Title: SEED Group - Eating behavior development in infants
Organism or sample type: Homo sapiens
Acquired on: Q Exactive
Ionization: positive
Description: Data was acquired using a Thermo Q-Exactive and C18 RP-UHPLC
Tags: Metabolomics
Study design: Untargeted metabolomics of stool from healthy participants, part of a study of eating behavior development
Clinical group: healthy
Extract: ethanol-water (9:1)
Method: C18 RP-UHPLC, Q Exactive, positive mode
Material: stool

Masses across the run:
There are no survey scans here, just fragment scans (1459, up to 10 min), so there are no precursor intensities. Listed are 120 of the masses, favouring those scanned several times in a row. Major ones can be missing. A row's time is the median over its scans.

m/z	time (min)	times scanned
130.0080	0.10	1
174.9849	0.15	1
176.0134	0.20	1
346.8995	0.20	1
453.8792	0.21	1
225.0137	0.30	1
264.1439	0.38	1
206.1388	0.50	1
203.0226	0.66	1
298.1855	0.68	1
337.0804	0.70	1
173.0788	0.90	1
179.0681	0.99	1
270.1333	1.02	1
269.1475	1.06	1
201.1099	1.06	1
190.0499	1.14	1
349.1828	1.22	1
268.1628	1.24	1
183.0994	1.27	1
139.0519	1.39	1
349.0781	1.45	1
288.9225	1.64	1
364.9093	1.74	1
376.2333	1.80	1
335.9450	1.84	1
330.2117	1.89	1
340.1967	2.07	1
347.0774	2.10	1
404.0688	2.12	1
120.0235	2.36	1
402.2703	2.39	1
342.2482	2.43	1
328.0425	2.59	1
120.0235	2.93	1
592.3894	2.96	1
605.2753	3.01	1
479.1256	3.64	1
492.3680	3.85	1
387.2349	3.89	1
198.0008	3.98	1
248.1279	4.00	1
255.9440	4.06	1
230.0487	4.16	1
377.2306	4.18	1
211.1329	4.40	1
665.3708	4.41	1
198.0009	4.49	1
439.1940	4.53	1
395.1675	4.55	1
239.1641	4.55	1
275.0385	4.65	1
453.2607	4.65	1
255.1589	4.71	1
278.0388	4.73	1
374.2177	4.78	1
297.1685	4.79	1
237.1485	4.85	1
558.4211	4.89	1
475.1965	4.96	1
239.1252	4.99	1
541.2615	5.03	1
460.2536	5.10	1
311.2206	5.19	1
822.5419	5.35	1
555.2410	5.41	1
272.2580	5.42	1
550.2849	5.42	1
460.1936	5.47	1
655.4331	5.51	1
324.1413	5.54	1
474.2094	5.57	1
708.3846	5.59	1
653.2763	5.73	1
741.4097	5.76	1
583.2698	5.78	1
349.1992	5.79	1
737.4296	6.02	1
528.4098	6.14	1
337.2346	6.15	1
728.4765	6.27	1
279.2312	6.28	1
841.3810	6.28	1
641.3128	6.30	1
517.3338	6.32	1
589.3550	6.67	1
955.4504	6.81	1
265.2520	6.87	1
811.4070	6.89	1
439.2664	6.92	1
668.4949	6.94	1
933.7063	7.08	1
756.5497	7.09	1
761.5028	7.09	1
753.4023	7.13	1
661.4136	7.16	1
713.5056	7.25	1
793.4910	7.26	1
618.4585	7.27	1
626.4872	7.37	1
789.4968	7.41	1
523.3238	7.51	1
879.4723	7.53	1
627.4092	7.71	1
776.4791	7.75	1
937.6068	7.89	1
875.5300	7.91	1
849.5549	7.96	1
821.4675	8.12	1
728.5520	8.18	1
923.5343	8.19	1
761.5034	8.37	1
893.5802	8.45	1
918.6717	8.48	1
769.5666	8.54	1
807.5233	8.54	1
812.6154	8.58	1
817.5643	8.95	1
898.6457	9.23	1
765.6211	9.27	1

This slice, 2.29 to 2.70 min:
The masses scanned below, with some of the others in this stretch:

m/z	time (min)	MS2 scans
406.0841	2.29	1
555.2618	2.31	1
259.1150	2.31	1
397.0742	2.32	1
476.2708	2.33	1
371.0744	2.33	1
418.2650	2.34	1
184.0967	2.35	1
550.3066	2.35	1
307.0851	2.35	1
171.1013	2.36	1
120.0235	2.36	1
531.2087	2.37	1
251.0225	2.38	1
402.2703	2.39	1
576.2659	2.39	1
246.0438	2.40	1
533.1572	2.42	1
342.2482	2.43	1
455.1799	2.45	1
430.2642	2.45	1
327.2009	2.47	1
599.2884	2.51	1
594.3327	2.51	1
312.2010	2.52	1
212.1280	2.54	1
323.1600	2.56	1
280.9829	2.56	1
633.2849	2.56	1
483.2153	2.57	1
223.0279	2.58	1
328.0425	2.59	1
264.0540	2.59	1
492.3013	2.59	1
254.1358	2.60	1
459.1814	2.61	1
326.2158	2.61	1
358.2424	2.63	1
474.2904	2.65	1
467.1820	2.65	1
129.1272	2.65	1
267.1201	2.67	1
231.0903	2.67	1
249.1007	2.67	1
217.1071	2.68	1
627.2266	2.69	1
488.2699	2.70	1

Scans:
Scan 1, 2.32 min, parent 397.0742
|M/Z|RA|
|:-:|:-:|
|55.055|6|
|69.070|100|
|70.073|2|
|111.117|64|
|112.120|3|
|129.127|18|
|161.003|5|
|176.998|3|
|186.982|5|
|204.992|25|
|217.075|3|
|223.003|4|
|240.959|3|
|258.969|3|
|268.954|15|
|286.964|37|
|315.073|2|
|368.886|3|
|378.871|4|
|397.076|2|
By mass alone: 111.117 C8H15+, 69.070 C5H9+, 55.055 C4H7+.

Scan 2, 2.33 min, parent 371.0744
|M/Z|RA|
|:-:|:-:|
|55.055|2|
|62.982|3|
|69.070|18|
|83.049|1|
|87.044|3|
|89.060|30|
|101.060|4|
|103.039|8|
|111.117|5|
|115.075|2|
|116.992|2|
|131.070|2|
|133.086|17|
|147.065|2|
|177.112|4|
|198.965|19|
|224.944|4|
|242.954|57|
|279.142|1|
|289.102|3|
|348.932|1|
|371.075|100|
Formula candidates: C12H20O11P+ 0.31. By mass alone: 111.117 C8H15+, 103.039 C4H7O3+, 101.060 C5H9O2+, 89.060 C4H9O2+, 87.044 C4H7O2+, 69.070 C5H9+. Possible markers: 89.060 (polyethylene glycol unit).

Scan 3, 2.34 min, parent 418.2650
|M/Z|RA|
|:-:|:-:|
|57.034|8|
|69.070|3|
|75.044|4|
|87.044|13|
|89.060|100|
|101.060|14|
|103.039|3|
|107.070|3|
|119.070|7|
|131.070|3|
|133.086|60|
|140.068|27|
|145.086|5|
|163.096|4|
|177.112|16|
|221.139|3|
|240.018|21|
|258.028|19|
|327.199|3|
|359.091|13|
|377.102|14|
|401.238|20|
Ion C17H40NO10+, likely [M+NH4]+ of C17H36O10; structure open. (p = 0.96).
Peak formulas, by exact mass: 57.034 C3H5O+; 75.044 C3H7O2+; 87.044 C4H7O2+; 89.060 C4H9O2+; 101.060 C5H9O2+; 119.070 C5H11O3+; 145.086 C7H13O3+; 163.096 C7H15O4+; 177.112 C8H17O4+; 401.238 C17H37O10+

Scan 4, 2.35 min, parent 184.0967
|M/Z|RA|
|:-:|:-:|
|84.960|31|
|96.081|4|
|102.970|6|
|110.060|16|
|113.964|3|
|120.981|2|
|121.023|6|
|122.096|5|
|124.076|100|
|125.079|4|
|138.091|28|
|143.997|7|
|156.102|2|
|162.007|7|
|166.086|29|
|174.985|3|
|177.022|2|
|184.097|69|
The ion is C9H14NO3+. (p = 1.00).
Peak formulas, by exact mass: 96.081 C6H10N+; 110.060 C6H8NO+; 122.096 C8H12N+; 124.076 C7H10NO+; 138.091 C8H12NO+; 166.086 C9H12NO2+; 184.097 precursor

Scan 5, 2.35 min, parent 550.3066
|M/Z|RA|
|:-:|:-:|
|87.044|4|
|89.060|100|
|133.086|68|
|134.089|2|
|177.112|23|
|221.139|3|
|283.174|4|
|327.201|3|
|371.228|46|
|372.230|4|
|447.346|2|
Ion C22H48NO14+, likely [M+NH4]+ of C22H44O14; structure open. (p = 0.99). Likely class: Organooxygen compounds.
Peak formulas, by exact mass: 89.060 C4H9O2+; 177.112 C8H17O4+; 283.174 C12H27O7+; 371.228 C16H35O9+
Possible structures for C22H44O14 [M+NH4]+ (probability): 20% OCCOCCOCCOCCOCCOCCOCCOCCOC1OC(CO)C(O)C(O)C1O (in silico); 80% none of these

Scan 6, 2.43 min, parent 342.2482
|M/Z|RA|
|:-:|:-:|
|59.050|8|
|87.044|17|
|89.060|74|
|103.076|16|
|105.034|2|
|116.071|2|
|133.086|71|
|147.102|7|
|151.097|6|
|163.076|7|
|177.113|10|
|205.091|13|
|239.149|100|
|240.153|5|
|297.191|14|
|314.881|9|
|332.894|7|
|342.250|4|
Ion C15H36NO7+, likely [M+NH4]+ of C15H32O7; structure open. (p = 0.79).
Peak formulas, by exact mass: 59.050 C3H7O+; 87.044 C4H7O2+; 89.060 C4H9O2+; 103.076 C5H11O2+; 147.102 C7H15O3+; 151.097 C6H15O4+; 163.076 C10H11O2+; 177.113 C8H17O4+; 239.149 C10H23O6+; 297.191 C13H29O7+; 342.250 precursor

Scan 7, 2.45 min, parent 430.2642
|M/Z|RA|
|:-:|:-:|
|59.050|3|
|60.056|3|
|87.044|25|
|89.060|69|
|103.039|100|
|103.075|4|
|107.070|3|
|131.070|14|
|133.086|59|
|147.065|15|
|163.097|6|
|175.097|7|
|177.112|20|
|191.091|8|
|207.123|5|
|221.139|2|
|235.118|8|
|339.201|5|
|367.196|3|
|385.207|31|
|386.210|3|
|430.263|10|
Ion C18H40NO10+, likely [M+NH4]+ of C18H36O10; structure open. (p = 0.94).
Peak formulas, by exact mass: 87.044 C4H7O2+; 89.060 C4H9O2+; 103.039 C4H7O3+; 103.075 C5H11O2+; 131.070 C6H11O3+; 147.065 C6H11O4+; 163.097 C7H15O4+; 175.097 C8H15O4+; 177.112 C8H17O4+; 191.091 C8H15O5+; 207.123 C9H19O5+; 235.118 C10H19O6+; 339.201 C15H31O8+; 385.207 C16H33O10+; 430.263 precursor
Possible structures for C18H36O10 [M+NH4]+ (probability): 35% CCOC(=O)COCCOCCOCCOCCOCCOCCOCCO; 13% COC(=O)CCOCCOCCOCCOCCOCCOCCOCCO; 52% none of these

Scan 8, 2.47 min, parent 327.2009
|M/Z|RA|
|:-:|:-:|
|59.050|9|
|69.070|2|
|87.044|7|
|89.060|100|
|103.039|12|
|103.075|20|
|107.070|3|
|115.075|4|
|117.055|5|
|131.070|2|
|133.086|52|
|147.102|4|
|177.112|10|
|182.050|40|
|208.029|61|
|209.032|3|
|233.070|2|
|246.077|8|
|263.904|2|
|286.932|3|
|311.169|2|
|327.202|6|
[M+H]+ of C14H30O8: heptaethylene glycol, OCCOCCOCCOCCOCCOCCOCCO. (p = 0.95). Likely class: Organooxygen compounds.
Peak formulas, by exact mass: 59.050 C3H7O+; 87.044 C4H7O2+; 89.060 C4H9O2+ (piece *CCOCCO); 103.039 C4H7O3+; 103.075 C5H11O2+; 117.055 C5H9O3+; 147.102 C7H15O3+; 177.112 C8H17O4+ (piece *CCOCCOCCOCCO); 327.202 precursor
Possible structures for C14H30O8 [M+H]+ (probability): 95% heptaethylene glycol, OCCOCCOCCOCCOCCOCCOCCO; 5% none of these

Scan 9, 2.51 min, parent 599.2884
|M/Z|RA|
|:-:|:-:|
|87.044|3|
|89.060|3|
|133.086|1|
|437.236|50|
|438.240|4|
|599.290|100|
Ion C24H48NaO15+, likely [M+Na]+ of C24H48O15; structure open. (p = 0.92). Likely class: Organooxygen compounds. This ion alone may not settle the call.
Peak formulas, by exact mass: 87.044 C4H7O2+; 89.060 C4H9O2+; 437.236 C18H38NaO10+; 599.290 precursor

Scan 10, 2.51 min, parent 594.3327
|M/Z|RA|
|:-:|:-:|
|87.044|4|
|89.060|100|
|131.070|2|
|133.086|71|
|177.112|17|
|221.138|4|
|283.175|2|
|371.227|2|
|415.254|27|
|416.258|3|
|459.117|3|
Appears at about the same time as scan 9, and together they fit one molecule, C24H48O15, as [M+Na]+ there and [M+NH4]+ here. So this ion is probably C24H52NO15+.
Peak formulas, by exact mass: 87.044 C4H7O2+; 89.060 C4H9O2+; 177.112 C8H17O4+; 415.254 C18H39O10+
Possible structures for C24H48O15 [M+NH4]+ (probability): 21% OCCOCCOCCOCCOCCOCCOCCOCCOCCOC1OC(CO)C(O)C(O)C1O (in silico); 79% none of these

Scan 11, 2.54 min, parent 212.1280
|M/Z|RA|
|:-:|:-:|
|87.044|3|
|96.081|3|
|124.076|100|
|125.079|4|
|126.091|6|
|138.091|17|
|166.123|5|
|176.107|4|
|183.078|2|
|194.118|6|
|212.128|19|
The ion is C11H18NO3+. (p = 1.00).
Peak formulas, by exact mass: 124.076 C7H10NO+; 126.091 C7H12NO+; 138.091 C8H12NO+; 166.123 C10H16NO+; 194.118 C11H16NO2+; 212.128 precursor

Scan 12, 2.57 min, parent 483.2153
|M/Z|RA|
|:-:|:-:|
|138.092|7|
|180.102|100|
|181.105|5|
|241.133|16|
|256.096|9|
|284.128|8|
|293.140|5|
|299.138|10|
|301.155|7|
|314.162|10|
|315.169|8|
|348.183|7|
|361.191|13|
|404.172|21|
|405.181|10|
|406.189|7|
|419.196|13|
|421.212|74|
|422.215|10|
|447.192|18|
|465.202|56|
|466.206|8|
Ion C26H31N2O7+, likely [M+H]+ of C26H30N2O7; structure open. (p = 0.91).
Peak formulas, by exact mass: 138.092 C8H12NO+; 180.102 C10H14NO2+; 241.133 C15H17N2O+; 256.096 C15H14NO3+; 284.128 C17H18NO3+; 293.140 C16H21O5+; 299.138 C17H19N2O3+; 301.155 C17H21N2O3+; 315.169 C18H23N2O3+; 361.191 C23H25N2O2+; 405.181 C24H25N2O4+; 419.196 C25H27N2O4+; 421.212 C25H29N2O4+; 447.192 C26H27N2O5+; 465.202 C26H29N2O6+

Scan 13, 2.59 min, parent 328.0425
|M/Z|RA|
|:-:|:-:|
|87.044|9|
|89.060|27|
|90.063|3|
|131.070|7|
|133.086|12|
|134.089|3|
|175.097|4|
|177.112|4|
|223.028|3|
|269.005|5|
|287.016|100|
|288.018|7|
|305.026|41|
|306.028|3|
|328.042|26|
By mass alone: 131.070 C6H11O3+, 89.060 C4H9O2+, 87.044 C4H7O2+. Possible markers: 89.060 (polyethylene glycol unit).

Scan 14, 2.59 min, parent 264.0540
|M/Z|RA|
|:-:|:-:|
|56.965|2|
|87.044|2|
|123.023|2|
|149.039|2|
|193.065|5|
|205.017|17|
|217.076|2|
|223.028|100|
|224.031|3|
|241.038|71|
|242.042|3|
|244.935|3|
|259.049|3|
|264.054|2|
Reads as metal adduct ion. (p = 0.55)

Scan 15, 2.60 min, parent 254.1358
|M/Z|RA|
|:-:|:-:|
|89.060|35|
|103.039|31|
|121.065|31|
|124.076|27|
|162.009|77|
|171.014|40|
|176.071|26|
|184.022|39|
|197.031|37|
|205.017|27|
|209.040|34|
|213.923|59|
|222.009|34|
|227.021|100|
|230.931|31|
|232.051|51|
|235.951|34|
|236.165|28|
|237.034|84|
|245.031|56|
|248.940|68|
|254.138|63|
The ion is C11H21NNaO4+. This ion alone may not settle the call. Much of the strong signal is not assigned to this ion.

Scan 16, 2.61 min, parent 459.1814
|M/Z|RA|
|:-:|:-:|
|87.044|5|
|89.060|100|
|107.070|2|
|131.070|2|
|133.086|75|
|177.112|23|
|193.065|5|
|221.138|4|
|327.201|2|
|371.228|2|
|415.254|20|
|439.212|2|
Formula candidates: C28H27O6+ 0.28. By mass alone: 89.060 C4H9O2+, 87.044 C4H7O2+. Possible markers: 89.060 (polyethylene glycol unit).

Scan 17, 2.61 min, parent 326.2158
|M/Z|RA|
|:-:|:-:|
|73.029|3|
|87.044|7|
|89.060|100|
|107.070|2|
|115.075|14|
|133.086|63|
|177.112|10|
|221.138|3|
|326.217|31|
Ion C14H32NO7+, likely [M+NH4]+ of C14H28O7; structure open. (p = 0.93).
Peak formulas, by exact mass: 87.044 C4H7O2+; 89.060 C4H9O2+; 115.075 C6H11O2+; 177.112 C8H17O4+; 326.217 precursor
Possible structures (probability): 45% 21-Crown-7, C1COCCOCCOCCOCCOCCOCCO1 as [M+NH4]+; 12% C=COCCOCCOCCOCCOCCOCCO as [M+NH4]+; 7% 2-methyl-1,3,6,9,12,15,18-heptaoxacycloicosane, CC1OCCOCCOCCOCCOCCOCCO1 as [M+NH4]+; 3% NCCOCCOCCOCCOCCOCCOCCO as [M+H]+; 33% none of these

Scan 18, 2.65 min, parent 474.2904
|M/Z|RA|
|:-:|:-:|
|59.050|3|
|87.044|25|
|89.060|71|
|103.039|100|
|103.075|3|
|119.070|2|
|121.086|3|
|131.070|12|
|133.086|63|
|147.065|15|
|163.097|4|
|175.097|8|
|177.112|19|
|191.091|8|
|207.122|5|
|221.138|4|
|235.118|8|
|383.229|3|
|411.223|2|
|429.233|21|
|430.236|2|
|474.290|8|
Ion C20H44NO11+, likely [M+NH4]+ of C20H40O11; structure open. (p = 0.98).
Peak formulas, by exact mass: 87.044 C4H7O2+; 89.060 C4H9O2+; 103.039 C4H7O3+; 131.070 C6H11O3+; 147.065 C6H11O4+; 163.097 C7H15O4+; 175.097 C8H15O4+; 177.112 C8H17O4+; 191.091 C8H15O5+; 207.122 C9H19O5+; 221.138 C10H21O5+; 235.118 C10H19O6+; 429.233 C18H37O11+; 474.290 precursor
Possible structures for C20H40O11 [M+NH4]+ (probability): 19% CCOC(=O)COCCOCCOCCOCCOCCOCCOCCOCCO (in silico); 81% none of these

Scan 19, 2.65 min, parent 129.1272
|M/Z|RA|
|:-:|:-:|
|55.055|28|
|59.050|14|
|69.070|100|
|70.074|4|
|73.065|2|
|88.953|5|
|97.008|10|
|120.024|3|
Ion C8H17O+, likely [M+H]+ of C8H16O; structure open. (p = 0.93).
Peak formulas, by exact mass: 55.055 C4H7+; 59.050 C3H7O+; 69.070 C5H9+

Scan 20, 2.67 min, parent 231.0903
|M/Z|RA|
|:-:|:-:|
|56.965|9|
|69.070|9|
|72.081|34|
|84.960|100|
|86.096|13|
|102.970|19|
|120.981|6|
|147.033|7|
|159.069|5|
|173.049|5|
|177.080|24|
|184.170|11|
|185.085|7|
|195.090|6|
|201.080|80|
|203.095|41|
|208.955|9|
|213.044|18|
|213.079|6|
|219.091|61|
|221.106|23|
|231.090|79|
Likely calcium adduct ion: CaC9H19O4+. (p = 0.58)

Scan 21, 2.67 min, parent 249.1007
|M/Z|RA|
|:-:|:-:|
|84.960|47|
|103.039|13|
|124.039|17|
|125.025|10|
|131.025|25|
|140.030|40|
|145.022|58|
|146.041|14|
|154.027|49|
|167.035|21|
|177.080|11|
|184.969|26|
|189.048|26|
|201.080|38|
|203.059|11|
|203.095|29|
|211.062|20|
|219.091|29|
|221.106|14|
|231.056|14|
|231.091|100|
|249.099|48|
Neutral losses: H2O to 231.091, CO to 221.106, CH2O to 219.091, CH2O2 to 203.095. By mass alone: 103.039 C4H7O3+.

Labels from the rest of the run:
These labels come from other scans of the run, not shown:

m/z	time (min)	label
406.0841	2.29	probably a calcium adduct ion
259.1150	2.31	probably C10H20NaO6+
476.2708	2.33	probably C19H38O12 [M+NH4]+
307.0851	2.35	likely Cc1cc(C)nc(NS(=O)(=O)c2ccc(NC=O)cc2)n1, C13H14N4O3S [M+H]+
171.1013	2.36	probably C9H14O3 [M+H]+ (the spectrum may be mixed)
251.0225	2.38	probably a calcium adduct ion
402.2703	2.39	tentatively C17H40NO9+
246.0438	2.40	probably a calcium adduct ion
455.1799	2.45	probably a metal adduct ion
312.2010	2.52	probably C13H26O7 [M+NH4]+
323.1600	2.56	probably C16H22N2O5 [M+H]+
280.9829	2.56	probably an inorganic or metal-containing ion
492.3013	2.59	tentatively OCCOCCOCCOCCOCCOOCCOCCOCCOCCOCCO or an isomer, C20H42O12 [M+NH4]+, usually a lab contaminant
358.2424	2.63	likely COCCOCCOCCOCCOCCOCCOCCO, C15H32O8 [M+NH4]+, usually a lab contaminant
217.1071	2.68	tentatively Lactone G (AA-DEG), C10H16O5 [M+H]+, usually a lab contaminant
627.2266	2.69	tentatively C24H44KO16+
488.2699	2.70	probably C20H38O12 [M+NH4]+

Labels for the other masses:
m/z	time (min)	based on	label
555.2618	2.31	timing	probably [M+Na]+ of the molecule that gives 550.3066 (C22H44O14)
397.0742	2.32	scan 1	unknown
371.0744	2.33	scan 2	unknown
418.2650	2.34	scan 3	probably C17H36O10 [M+NH4]+
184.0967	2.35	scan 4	C9H14NO3+
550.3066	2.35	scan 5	probably C22H44O14 [M+NH4]+
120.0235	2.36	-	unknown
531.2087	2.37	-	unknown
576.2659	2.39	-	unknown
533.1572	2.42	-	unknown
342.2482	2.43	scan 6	probably C15H32O7 [M+NH4]+
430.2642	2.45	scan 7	probably C18H36O10 [M+NH4]+
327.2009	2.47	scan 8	heptaethylene glycol, C14H30O8 [M+H]+, usually a lab contaminant
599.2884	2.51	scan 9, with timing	probably [M+Na]+ of the molecule that gives 594.3327 (C24H48O15)
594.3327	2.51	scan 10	probably C24H48O15 [M+NH4]+
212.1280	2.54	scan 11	C11H18NO3+
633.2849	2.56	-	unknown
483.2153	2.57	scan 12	probably C26H30N2O7 [M+H]+
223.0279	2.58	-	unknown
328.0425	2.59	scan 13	unknown
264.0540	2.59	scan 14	probably a metal adduct ion
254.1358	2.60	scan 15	probably C11H21NNaO4+ (the spectrum may be mixed)
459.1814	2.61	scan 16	unknown
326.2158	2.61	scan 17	probably C14H28O7 [M+NH4]+
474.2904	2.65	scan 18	probably C20H40O11 [M+NH4]+
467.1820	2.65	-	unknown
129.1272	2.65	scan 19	probably C8H16O [M+H]+
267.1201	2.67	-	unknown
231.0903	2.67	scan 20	probably a calcium adduct ion
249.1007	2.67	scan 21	unknown

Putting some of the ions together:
- At 2.35 min, 2 masses probably come from one molecule, C22H44O14: 550.3066 [M+NH4]+ and 555.2618 [M+Na]+.
- At 2.51 min, 2 masses probably come from one molecule, C24H48O15: 594.3327 [M+NH4]+ and 599.2884 [M+Na]+.